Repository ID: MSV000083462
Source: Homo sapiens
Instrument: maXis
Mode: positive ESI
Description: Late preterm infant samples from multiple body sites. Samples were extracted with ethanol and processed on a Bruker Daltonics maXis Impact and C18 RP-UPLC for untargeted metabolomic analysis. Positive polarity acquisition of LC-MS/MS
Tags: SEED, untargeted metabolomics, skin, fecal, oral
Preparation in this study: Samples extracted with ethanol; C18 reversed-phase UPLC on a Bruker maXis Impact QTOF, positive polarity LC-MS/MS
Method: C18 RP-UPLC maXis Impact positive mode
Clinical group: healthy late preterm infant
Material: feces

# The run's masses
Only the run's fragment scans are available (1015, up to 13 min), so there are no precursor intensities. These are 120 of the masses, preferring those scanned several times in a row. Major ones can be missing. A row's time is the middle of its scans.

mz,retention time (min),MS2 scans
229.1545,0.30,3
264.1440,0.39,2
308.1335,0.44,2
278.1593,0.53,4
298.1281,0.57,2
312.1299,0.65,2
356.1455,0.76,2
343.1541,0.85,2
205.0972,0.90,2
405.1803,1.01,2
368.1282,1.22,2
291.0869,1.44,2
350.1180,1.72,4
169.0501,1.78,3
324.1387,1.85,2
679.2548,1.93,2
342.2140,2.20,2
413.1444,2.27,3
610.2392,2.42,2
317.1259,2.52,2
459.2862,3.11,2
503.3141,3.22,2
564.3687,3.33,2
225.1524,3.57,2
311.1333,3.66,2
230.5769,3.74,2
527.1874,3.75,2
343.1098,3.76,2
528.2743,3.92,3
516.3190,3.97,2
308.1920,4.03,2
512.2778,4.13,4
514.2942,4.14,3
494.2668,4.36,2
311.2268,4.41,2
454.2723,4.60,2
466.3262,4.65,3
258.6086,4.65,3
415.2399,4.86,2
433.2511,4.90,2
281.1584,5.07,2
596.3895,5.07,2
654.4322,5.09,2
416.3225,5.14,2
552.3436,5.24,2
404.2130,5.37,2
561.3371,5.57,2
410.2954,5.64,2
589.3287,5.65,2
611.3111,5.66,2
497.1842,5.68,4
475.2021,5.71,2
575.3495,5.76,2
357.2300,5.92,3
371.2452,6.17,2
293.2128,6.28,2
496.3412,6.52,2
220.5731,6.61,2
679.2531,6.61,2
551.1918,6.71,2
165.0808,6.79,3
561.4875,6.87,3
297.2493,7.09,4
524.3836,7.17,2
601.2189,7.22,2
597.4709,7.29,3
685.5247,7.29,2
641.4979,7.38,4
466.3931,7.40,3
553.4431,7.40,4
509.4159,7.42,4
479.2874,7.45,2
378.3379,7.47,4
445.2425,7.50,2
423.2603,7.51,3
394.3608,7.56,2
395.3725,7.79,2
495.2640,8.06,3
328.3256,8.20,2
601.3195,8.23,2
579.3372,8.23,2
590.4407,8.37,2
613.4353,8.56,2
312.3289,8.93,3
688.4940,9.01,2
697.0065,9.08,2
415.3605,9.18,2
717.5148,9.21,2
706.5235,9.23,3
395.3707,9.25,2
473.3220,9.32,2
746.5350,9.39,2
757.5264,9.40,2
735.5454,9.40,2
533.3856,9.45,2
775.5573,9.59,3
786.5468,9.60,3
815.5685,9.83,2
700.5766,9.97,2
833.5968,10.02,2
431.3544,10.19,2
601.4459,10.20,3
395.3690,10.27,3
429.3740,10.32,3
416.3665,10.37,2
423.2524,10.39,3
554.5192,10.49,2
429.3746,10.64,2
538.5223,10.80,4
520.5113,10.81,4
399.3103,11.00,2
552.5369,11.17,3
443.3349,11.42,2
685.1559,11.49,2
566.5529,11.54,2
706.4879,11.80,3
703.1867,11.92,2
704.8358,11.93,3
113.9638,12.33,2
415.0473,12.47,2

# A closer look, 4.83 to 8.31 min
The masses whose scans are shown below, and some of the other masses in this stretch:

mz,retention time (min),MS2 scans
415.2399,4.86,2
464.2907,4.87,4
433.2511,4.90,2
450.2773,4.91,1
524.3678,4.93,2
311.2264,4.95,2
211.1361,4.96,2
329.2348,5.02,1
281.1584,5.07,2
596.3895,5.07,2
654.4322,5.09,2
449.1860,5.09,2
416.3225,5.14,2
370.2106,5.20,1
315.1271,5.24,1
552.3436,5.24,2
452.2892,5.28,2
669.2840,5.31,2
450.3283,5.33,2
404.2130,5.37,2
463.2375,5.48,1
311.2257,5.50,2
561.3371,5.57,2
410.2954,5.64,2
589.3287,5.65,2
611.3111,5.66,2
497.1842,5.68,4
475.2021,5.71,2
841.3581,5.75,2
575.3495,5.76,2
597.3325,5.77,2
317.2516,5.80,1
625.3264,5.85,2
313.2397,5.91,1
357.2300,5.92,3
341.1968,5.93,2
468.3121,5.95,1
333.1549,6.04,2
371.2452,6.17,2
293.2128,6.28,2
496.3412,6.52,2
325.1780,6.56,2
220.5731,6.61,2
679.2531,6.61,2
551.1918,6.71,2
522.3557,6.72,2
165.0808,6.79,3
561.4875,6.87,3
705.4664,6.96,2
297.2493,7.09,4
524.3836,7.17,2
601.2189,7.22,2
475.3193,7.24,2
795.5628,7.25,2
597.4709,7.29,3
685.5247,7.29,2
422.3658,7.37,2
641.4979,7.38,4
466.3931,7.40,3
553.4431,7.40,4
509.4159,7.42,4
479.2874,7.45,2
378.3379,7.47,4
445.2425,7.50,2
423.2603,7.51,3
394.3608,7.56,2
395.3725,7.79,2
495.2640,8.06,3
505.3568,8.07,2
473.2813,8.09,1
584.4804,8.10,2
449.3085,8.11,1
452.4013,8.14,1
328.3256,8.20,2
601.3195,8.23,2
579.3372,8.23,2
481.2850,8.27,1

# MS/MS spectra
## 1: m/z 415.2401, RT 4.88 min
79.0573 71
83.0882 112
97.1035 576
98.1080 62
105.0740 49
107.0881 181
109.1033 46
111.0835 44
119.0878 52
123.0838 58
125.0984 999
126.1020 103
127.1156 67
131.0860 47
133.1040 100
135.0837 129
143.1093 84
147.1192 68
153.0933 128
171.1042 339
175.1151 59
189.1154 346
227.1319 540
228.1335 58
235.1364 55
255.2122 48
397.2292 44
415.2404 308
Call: Fragments with one fitting formula: 125.0984 C8H13O+, 97.1035 C7H13+.

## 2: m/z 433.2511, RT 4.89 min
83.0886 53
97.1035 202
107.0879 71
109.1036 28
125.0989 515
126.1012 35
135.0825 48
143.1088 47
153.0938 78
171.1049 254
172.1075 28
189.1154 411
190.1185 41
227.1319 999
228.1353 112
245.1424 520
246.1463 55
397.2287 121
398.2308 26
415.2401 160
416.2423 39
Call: Precursor loses H2O to 415.2401, 2 H2O to 397.2287.

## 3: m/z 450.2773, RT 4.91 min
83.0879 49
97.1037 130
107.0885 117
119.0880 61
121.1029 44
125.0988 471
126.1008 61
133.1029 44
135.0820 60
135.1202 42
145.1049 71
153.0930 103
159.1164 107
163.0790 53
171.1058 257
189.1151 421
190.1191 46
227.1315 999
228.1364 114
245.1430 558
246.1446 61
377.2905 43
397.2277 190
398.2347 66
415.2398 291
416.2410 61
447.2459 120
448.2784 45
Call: Composition C21H40NO9+; not identified further. Confidence 1.00.
Peaks: 121.1029 C9H13+; 133.1029 C10H13+; 135.0820 C9H11O+; 153.0930 C9H13O2+; 159.1164 C12H15+; 397.2277 C21H33O7+ (loss of 2 H2O + NH3)

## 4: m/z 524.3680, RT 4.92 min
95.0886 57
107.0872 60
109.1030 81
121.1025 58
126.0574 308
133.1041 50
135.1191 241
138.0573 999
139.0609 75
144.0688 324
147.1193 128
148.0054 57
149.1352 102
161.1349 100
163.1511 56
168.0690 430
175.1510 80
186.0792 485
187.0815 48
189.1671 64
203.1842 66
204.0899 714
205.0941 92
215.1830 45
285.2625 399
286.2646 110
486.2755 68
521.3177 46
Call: Fragments with one fitting formula: 135.1191 C10H15+, 121.1025 C9H13+, 109.1030 C8H13+, 107.0872 C8H11+.

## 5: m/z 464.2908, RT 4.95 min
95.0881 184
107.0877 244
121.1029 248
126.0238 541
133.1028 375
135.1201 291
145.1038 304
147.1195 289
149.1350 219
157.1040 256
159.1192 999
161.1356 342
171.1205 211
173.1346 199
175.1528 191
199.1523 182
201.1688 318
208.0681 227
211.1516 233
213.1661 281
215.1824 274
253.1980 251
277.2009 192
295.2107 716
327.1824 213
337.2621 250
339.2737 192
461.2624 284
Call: Fragments with one fitting formula: 121.1029 C9H13+, 107.0877 C8H11+.

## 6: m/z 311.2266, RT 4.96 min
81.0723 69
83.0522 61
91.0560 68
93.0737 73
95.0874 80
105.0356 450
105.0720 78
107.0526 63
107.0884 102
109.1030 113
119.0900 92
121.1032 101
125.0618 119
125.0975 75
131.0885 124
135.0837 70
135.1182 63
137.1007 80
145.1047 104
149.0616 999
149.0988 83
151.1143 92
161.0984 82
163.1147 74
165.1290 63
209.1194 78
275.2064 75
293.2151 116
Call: Best ion formula, uncertain: C18H31O4+. This scan alone may not settle the call. Confidence 0.84.
Peaks: 91.0560 C7H7+; 95.0874 C7H11+; 105.0356 C7H5O+; 105.0720 C8H9+; 109.1030 C8H13+; 121.1032 C9H13+; 125.0618 C7H9O2+; 125.0975 C8H13O+; 135.1182 C10H15+; 149.0616 C9H9O2+; 161.0984 C11H13O+; 165.1290 C11H17O+; 209.1194 C12H17O3+; 293.2151 C18H29O3+ (loss of H2O)

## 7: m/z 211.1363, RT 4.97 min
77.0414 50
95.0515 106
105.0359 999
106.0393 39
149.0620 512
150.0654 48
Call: Composition C12H19O3+; not identified further. This scan alone may not settle the call. Much of the strong signal is not assigned to this ion.

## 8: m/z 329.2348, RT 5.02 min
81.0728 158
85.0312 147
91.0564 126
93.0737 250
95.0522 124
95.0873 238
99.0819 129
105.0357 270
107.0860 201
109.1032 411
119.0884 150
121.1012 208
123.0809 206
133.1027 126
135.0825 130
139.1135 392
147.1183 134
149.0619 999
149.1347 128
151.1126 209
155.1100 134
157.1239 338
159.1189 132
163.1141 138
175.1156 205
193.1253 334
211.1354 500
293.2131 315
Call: Tentatively the lipid FA 18:2;O3 (C18H32O5, [M+H]+). Confidence 0.57.
Peaks: 91.0564 C7H7+; 95.0873 C7H11+; 99.0819 C6H11O+; 105.0357 C7H5O+; 107.0860 C8H11+; 109.1032 C8H13+; 121.1012 C9H13+; 123.0809 C8H11O+; 133.1027 C10H13+; 135.0825 C9H11O+; 139.1135 C9H15O+; 147.1183 C11H15+; 149.0619 C9H9O2+; 149.1347 C11H17+; 151.1126 C10H15O+; 157.1239 C9H17O2+; 159.1189 C12H15+; 163.1141 C11H15O+; 211.1354 C12H19O3+; 293.2131 C18H29O3+ (loss of 2 H2O)

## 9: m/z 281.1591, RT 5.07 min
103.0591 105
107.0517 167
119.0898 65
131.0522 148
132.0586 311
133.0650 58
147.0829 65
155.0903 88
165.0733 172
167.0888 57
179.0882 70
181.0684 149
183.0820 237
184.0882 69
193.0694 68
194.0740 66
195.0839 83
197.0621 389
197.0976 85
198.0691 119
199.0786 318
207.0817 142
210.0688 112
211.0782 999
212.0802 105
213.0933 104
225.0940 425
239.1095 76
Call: Candidate ion formulas, none certain: C16H25O2S+, score 0.12.

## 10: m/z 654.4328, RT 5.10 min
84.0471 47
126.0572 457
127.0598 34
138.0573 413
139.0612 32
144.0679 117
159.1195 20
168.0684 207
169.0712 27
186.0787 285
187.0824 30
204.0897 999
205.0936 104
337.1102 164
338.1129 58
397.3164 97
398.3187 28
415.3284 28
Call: C35H60NO10+; most likely C35H59NO10 as [M+H]+. No structure assigned. Confidence 0.72.
Peaks: 126.0572 C6H8NO2+; 138.0573 C7H8NO2+; 144.0679 C6H10NO3+; 186.0787 C8H12NO4+; 204.0897 C8H14NO5+; 337.1102 C20H17O5+; 397.3164 C27H41O2+

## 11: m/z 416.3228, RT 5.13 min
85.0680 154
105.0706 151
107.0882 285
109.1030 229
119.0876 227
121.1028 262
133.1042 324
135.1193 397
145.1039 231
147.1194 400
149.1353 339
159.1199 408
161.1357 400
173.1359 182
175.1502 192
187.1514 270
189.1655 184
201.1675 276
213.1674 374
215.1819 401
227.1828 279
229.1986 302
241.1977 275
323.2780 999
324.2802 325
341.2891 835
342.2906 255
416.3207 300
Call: Precursor loses C2H5NO2 to 341.2891. Fragments with one fitting formula: 121.1028 C9H13+, 109.1030 C8H13+.

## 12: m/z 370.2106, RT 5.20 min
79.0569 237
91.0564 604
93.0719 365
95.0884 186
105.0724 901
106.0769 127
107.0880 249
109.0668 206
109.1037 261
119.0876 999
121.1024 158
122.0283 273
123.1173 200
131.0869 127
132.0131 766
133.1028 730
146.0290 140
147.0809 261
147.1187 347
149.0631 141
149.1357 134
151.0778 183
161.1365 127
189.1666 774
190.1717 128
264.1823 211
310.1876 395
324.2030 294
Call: C19H32NO4S+; most likely C19H31NO4S as [M+H]+. No structure assigned. Confidence 0.96.
Peaks: 93.0719 C7H9+; 105.0724 C5H13S+; 109.0668 C7H9O+; 121.1024 C9H13+; 122.0283 C3H8NO2S+; 123.1173 C9H15+; 131.0869 C10H11+; 132.0131 C4H6NO2S+; 133.1028 C10H13+; 146.0290 C5H8NO2S+; 147.0809 C10H11O+; 147.1187 C11H15+; 149.0631 C6H13O2S+; 161.1365 C9H21S+; 310.1876 C17H28NO2S+ (loss of C2H4O2); 324.2030 C18H30NO2S+ (loss of CH2O2)

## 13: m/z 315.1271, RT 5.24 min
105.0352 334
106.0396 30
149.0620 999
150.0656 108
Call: [M+H]+ of C18H18O5; probably Diethylene glycol dibenzoate, O=C(OCCOCCOC(=O)c1ccccc1)c1ccccc1 or a near isomer. Confidence 0.89.
Chance of each structure for C18H18O5 [M+H]+: Diethylene glycol dibenzoate, O=C(OCCOCCOC(=O)c1ccccc1)c1ccccc1: 48%; none of these: 52%
Peaks: 105.0352 C7H5O+; 149.0620 C9H9O2+

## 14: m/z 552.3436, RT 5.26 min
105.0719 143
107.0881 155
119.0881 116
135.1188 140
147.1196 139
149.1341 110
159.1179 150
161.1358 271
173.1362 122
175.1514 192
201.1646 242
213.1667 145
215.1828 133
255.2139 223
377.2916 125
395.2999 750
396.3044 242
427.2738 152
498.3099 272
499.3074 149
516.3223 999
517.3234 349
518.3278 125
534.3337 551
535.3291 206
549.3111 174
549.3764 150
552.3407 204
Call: Best ion formula, uncertain: C30H50NO6S+. Confidence 0.87.
Peaks: 119.0881 C6H15S+; 135.1188 C10H15+; 147.1196 C8H19S+; 149.1341 C11H17+; 159.1179 C12H15+; 161.1358 C9H21S+; 173.1362 C10H21S+; 175.1514 C10H23S+; 201.1646 C15H21+; 498.3099 C30H44NO3S+ (loss of 3 H2O); 499.3074 C27H47O6S+ (loss of C3H3N); 516.3223 C30H46NO4S+ (loss of 2 H2O); 552.3407 precursor

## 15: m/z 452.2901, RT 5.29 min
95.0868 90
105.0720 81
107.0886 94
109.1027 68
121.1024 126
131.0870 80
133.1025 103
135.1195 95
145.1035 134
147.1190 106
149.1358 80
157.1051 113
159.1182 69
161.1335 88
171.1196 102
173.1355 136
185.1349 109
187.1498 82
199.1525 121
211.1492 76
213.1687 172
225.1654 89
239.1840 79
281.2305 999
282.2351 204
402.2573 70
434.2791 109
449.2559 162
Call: C25H42NO4S+; most likely C25H41NO4S as [M+H]+. No structure assigned. This scan alone may not settle the call. Confidence 0.72.
Peaks: 95.0868 C7H11+; 109.1027 C8H13+; 121.1024 C9H13+; 131.0870 C10H11+; 133.1025 C10H13+; 157.1051 C9H17S+; 159.1182 C12H15+; 161.1335 C12H17+; 171.1196 C10H19S+; 173.1355 C10H21S+; 187.1498 C14H19+; 199.1525 C12H23S+; 211.1492 C16H19+; 213.1687 C13H25S+; 239.1840 C15H27S+; 434.2791 C25H40NO3S+ (loss of H2O)

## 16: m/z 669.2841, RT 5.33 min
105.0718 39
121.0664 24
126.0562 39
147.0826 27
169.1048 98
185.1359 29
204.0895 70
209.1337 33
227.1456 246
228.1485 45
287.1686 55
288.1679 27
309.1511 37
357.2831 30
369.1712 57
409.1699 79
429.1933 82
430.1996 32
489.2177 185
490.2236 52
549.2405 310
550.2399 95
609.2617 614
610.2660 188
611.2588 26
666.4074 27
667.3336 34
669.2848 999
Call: Precursor loses C2H4O2 to 609.2617, C6H12O6 to 489.2177.

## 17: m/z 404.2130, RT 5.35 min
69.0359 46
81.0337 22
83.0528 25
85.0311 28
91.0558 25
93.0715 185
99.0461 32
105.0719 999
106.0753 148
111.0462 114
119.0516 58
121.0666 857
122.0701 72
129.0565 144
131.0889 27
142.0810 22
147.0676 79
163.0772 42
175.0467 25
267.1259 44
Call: C22H30NO6+; most likely C22H26O6 as [M+NH4]+. No structure assigned. Confidence 0.95.
Chance of each structure for C22H26O6 [M+NH4]+: Cc1ccc(C2OC3COC(c4ccc(C)cc4)OC3C(C(O)CO)O2)cc1: 47%; Cc1ccc(C2OCC(C(O)C(O)C3COC(c4ccc(C)cc4)O3)O2)cc1: 9%; Cc1ccccc1C1OC2COC(c3ccccc3C)OC2C(C(O)CO)O1: 4%; Cc1ccc(C2OCC(C3OC(c4ccc(C)cc4)OC3C(O)CO)O2)cc1: 3%; none of these: 37%
Peaks: 93.0715 C7H9+; 105.0719 C8H9+; 111.0462 C6H7O2+; 121.0666 C8H9O+; 129.0565 C6H9O3+; 163.0772 C10H11O2+

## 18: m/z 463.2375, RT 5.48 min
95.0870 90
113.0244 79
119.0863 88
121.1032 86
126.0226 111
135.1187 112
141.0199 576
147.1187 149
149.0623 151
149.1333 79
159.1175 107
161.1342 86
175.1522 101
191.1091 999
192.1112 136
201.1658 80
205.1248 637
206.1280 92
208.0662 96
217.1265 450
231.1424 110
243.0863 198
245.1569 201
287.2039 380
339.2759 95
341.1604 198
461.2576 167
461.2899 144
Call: Best ion formula, uncertain: C25H35O8+. Confidence 0.70.
Peaks: 95.0870 C7H11+; 113.0244 C5H5O3+; 119.0863 C9H11+; 121.1032 C9H13+; 135.1187 C10H15+; 141.0199 C6H5O4+; 147.1187 C11H15+; 149.1333 C11H17+; 159.1175 C12H15+; 161.1342 C12H17+; 191.1091 C12H15O2+; 201.1658 C15H21+; 205.1248 C13H17O2+; 243.0863 C11H15O6+; 245.1569 C16H21O2+; 287.2039 C19H27O2+; 341.1604 C17H25O7+

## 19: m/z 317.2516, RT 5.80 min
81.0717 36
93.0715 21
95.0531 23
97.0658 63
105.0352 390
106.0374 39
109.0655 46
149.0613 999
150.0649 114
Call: Composition C21H33O2+; not identified further. Confidence 0.97.
Peaks: 97.0658 C6H9O+; 105.0352 C7H5O+; 109.0655 C7H9O+; 149.0613 C9H9O2+

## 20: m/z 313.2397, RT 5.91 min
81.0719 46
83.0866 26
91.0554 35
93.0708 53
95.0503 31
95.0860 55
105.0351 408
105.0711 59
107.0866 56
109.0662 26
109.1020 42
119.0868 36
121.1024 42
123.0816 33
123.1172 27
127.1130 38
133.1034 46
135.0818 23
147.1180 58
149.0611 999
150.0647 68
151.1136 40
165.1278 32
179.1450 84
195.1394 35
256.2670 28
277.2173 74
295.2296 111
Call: Best ion formula, uncertain: C18H33O4+. Confidence 0.54.
Peaks: 81.0719 C6H9+; 93.0708 C7H9+; 95.0860 C7H11+; 105.0351 C7H5O+; 105.0711 C8H9+; 107.0866 C8H11+; 109.1020 C8H13+; 121.1024 C9H13+; 133.1034 C10H13+; 147.1180 C11H15+; 149.0611 C9H9O2+; 151.1136 C10H15O+; 179.1450 C12H19O+; 277.2173 C18H29O2+ (loss of 2 H2O); 295.2296 C18H31O3+ (loss of H2O)

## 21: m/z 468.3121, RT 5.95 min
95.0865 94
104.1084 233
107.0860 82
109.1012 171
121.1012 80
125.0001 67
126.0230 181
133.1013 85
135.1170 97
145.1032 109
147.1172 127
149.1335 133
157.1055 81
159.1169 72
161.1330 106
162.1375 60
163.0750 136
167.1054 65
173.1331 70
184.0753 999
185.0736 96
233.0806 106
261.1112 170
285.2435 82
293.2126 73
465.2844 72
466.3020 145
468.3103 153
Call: Fragments are those of a lysophosphatidylcholine. Mass fits LPC 14:0, C22H46NO7P, as [M+H]+. Branching and the place of the chain on the backbone are not determined.
Peaks: 95.0865 C7H11+; 104.1084 C5H14NO+; 107.0860 C8H11+; 109.1012 C8H13+; 121.1012 C9H13+; 125.0001 C2H6O4P+; 133.1013 C10H13+; 135.1170 C10H15+; 145.1032 C11H13+; 147.1172 C11H15+; 149.1335 C11H17+; 159.1169 C12H15+; 161.1330 C12H17+; 163.0750 C10H11O2+; 167.1054 C10H15O2+; 173.1331 C13H17+; 261.1112 C8H22O7P+; 285.2435 C17H33O3+; 468.3103 precursor

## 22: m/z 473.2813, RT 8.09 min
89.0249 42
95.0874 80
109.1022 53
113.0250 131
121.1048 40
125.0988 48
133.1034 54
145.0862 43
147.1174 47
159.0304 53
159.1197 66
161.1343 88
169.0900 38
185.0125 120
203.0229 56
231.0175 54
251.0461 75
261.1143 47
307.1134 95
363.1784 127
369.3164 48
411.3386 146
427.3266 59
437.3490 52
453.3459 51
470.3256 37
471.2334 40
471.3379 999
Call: Fragments with one fitting formula: 113.0250 C5H5O3+, 109.1022 C8H13+, 95.0874 C7H11+.

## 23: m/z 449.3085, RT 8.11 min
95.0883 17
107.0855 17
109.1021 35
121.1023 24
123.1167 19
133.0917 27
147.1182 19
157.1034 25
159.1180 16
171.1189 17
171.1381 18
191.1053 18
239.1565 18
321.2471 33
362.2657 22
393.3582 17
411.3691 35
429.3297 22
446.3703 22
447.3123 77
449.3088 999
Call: Composition C28H42NaO3+; not identified further. Another ion of the same compound would help confirm this. Confidence 0.91.
Peaks: 107.0855 C8H11+; 109.1021 C8H13+; 121.1023 C9H13+; 147.1182 C11H15+; 157.1034 C12H13+; 159.1180 C12H15+; 171.1189 C13H15+; 171.1381 C10H19O2+; 321.2471 C20H33O3+; 449.3088 precursor

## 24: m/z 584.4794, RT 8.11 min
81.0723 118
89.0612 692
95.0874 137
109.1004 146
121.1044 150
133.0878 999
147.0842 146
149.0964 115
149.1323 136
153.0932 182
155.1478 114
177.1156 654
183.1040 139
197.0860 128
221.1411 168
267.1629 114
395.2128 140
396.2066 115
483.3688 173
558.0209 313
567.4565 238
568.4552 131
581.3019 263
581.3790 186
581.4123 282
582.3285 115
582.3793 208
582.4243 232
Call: Best ion formula, uncertain: C30H66NO9+. This scan alone may not settle the call. Confidence 0.70.
Peaks: 89.0612 C4H9O2+; 95.0874 C7H11+; 109.1004 C8H13+; 133.0878 C6H13O3+; 149.0964 C10H13O+; 149.1323 C11H17+; 153.0932 C9H13O2+; 183.1040 C10H15O3+; 221.1411 C10H21O5+

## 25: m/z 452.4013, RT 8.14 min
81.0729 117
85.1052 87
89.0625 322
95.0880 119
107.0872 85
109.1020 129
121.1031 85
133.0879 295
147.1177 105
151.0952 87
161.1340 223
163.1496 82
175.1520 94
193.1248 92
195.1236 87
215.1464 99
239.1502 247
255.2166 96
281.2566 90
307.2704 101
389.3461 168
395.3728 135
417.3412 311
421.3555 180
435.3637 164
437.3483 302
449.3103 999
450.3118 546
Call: Best ion formula, uncertain: C24H54NO6+. This scan alone may not settle the call. Much of the strong signal is not assigned to this ion.

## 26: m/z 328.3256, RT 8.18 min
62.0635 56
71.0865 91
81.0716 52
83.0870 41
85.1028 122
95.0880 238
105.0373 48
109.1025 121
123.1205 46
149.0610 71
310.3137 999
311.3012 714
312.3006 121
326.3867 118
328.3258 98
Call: Tentatively NAE 18:0, CCCCCCCCCCCCCCCCCC(=O)NCCO or a related isomer (C20H41NO2, [M+H]+). This scan alone may not settle the call. Confidence 0.60.
Chance of each structure for C20H41NO2 [M+H]+: NAE 18:0, CCCCCCCCCCCCCCCCCC(=O)NCCO: 27%; none of these: 73%
Peaks: 71.0865 C5H11+; 81.0716 C6H9+; 83.0870 C6H11+; 85.1028 C6H13+; 109.1025 C8H13+; 310.3137 C20H40NO+ (loss of H2O); 328.3258 precursor

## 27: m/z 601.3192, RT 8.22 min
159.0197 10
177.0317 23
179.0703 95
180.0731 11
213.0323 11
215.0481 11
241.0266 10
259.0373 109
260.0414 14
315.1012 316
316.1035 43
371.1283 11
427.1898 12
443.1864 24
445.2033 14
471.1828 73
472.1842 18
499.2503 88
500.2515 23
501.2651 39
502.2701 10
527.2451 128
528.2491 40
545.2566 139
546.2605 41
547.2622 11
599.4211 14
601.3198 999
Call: C28H51NaO10P+; most likely C28H51O10P as [M+Na]+. No structure assigned. This scan alone may not settle the call. Confidence 0.73.
Peaks: 471.1828 C20H33NaO9P+; 527.2451 C24H41NaO9P+ (loss of C4H10O); 545.2566 C24H43NaO10P+ (loss of C4H8); 601.3198 precursor

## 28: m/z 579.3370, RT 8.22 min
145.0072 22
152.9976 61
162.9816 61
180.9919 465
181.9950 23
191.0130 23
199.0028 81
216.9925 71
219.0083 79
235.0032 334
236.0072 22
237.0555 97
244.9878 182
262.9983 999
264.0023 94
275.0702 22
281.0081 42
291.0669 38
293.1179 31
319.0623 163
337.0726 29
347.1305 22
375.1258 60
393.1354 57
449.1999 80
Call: Comes out with scan 27, and together they fit one molecule, C28H51O10P, as [M+Na]+ there and [M+H]+ here. The ion is then C28H52O10P+.

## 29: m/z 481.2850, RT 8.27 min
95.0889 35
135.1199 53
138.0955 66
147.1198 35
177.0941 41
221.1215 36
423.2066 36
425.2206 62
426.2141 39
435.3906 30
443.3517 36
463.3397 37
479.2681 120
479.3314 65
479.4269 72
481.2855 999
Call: Best ion formula, uncertain: C32H37N2O2+. This scan alone may not settle the call.

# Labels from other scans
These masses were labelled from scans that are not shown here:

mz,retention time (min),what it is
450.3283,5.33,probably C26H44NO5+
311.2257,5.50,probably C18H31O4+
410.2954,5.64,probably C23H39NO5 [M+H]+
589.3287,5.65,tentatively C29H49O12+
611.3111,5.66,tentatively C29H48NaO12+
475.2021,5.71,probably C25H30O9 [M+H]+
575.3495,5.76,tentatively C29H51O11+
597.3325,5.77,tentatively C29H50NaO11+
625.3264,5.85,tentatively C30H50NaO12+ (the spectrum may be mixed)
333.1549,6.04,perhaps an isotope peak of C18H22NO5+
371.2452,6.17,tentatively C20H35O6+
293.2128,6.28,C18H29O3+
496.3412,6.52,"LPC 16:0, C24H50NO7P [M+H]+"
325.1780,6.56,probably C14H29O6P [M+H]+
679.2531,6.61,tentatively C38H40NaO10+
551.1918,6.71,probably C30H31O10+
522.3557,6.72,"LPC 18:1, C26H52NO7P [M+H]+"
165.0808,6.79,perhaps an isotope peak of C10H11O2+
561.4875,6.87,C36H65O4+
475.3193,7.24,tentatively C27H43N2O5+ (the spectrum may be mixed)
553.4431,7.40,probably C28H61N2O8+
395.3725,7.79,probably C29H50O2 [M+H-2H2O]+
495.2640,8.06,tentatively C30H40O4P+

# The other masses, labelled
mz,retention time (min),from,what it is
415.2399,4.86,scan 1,unlabelled
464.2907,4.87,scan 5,unlabelled
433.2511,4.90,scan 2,unlabelled
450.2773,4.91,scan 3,C21H40NO9+
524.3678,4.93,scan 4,unlabelled
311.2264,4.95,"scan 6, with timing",probably [M+H-H2O]+ of the molecule that gives 329.2348 (tentatively FA 18:2;O3)
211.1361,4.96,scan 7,probably C12H19O3+ (the spectrum may be mixed)
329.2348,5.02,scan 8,"tentatively FA 18:2;O3, C18H32O5 [M+H]+"
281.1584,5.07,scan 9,unlabelled
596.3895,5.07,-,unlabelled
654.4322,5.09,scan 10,probably C35H59NO10 [M+H]+
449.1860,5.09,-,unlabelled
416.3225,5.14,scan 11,unlabelled
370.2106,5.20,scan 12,probably C19H31NO4S [M+H]+
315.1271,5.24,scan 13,"likely Diethylene glycol dibenzoate or an isomer, C18H18O5 [M+H]+, usually a lab contaminant"
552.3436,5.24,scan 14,tentatively C30H50NO6S+
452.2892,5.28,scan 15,probably C25H41NO4S [M+H]+
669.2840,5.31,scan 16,unlabelled
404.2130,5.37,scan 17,probably C22H26O6 [M+NH4]+
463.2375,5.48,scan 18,tentatively C25H35O8+
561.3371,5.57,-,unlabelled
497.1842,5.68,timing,probably [M+Na]+ of the molecule that gives 475.2021 (C25H30O9)
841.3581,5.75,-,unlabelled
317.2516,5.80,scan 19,C21H33O2+
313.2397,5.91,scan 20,tentatively C18H33O4+
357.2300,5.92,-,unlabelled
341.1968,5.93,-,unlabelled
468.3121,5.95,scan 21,"LPC 14:0, C22H46NO7P [M+H]+"
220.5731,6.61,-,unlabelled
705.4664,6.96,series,"probably a PEG-type polymer or detergent, one of a series with steps of C2H4O"
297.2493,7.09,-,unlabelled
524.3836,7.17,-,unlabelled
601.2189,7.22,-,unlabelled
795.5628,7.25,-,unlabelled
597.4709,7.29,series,"probably a PEG-type polymer or detergent, one of a series with steps of C2H4O"
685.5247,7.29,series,"probably a PEG-type polymer or detergent, one of a series with steps of C2H4O"
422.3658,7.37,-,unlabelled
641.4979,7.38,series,"probably a PEG-type polymer or detergent, one of a series with steps of C2H4O"
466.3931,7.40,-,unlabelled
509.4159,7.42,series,"probably a PEG-type polymer or detergent, one of a series with steps of C2H4O"
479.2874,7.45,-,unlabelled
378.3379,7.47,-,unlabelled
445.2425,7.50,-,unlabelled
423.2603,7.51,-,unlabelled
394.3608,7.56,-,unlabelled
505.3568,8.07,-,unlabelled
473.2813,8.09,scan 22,unlabelled
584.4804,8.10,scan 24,tentatively C30H66NO9+
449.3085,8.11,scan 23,probably C28H42NaO3+
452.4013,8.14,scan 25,tentatively C24H54NO6+ (the spectrum may be mixed)
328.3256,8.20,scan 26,"tentatively NAE 18:0 or an isomer, C20H41NO2 [M+H]+"
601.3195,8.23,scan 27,probably C28H51O10P [M+Na]+
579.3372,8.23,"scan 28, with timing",probably [M+H]+ of the molecule that gives 601.3195 (C28H51O10P)
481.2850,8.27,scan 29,tentatively C32H37N2O2+

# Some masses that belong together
- At 5.02 min, 2 masses probably come from one molecule, tentatively FA 18:2;O3 (C18H32O5): 329.2348 [M+H]+ and 311.2264 [M+H-H2O]+.
- At 5.71 min, 2 masses probably come from one molecule, C25H30O9: 475.2021 [M+H]+ and 497.1842 [M+Na]+.
- At 8.23 min, 2 masses probably come from one molecule, C28H51O10P: 601.3195 [M+Na]+ and 579.3372 [M+H]+.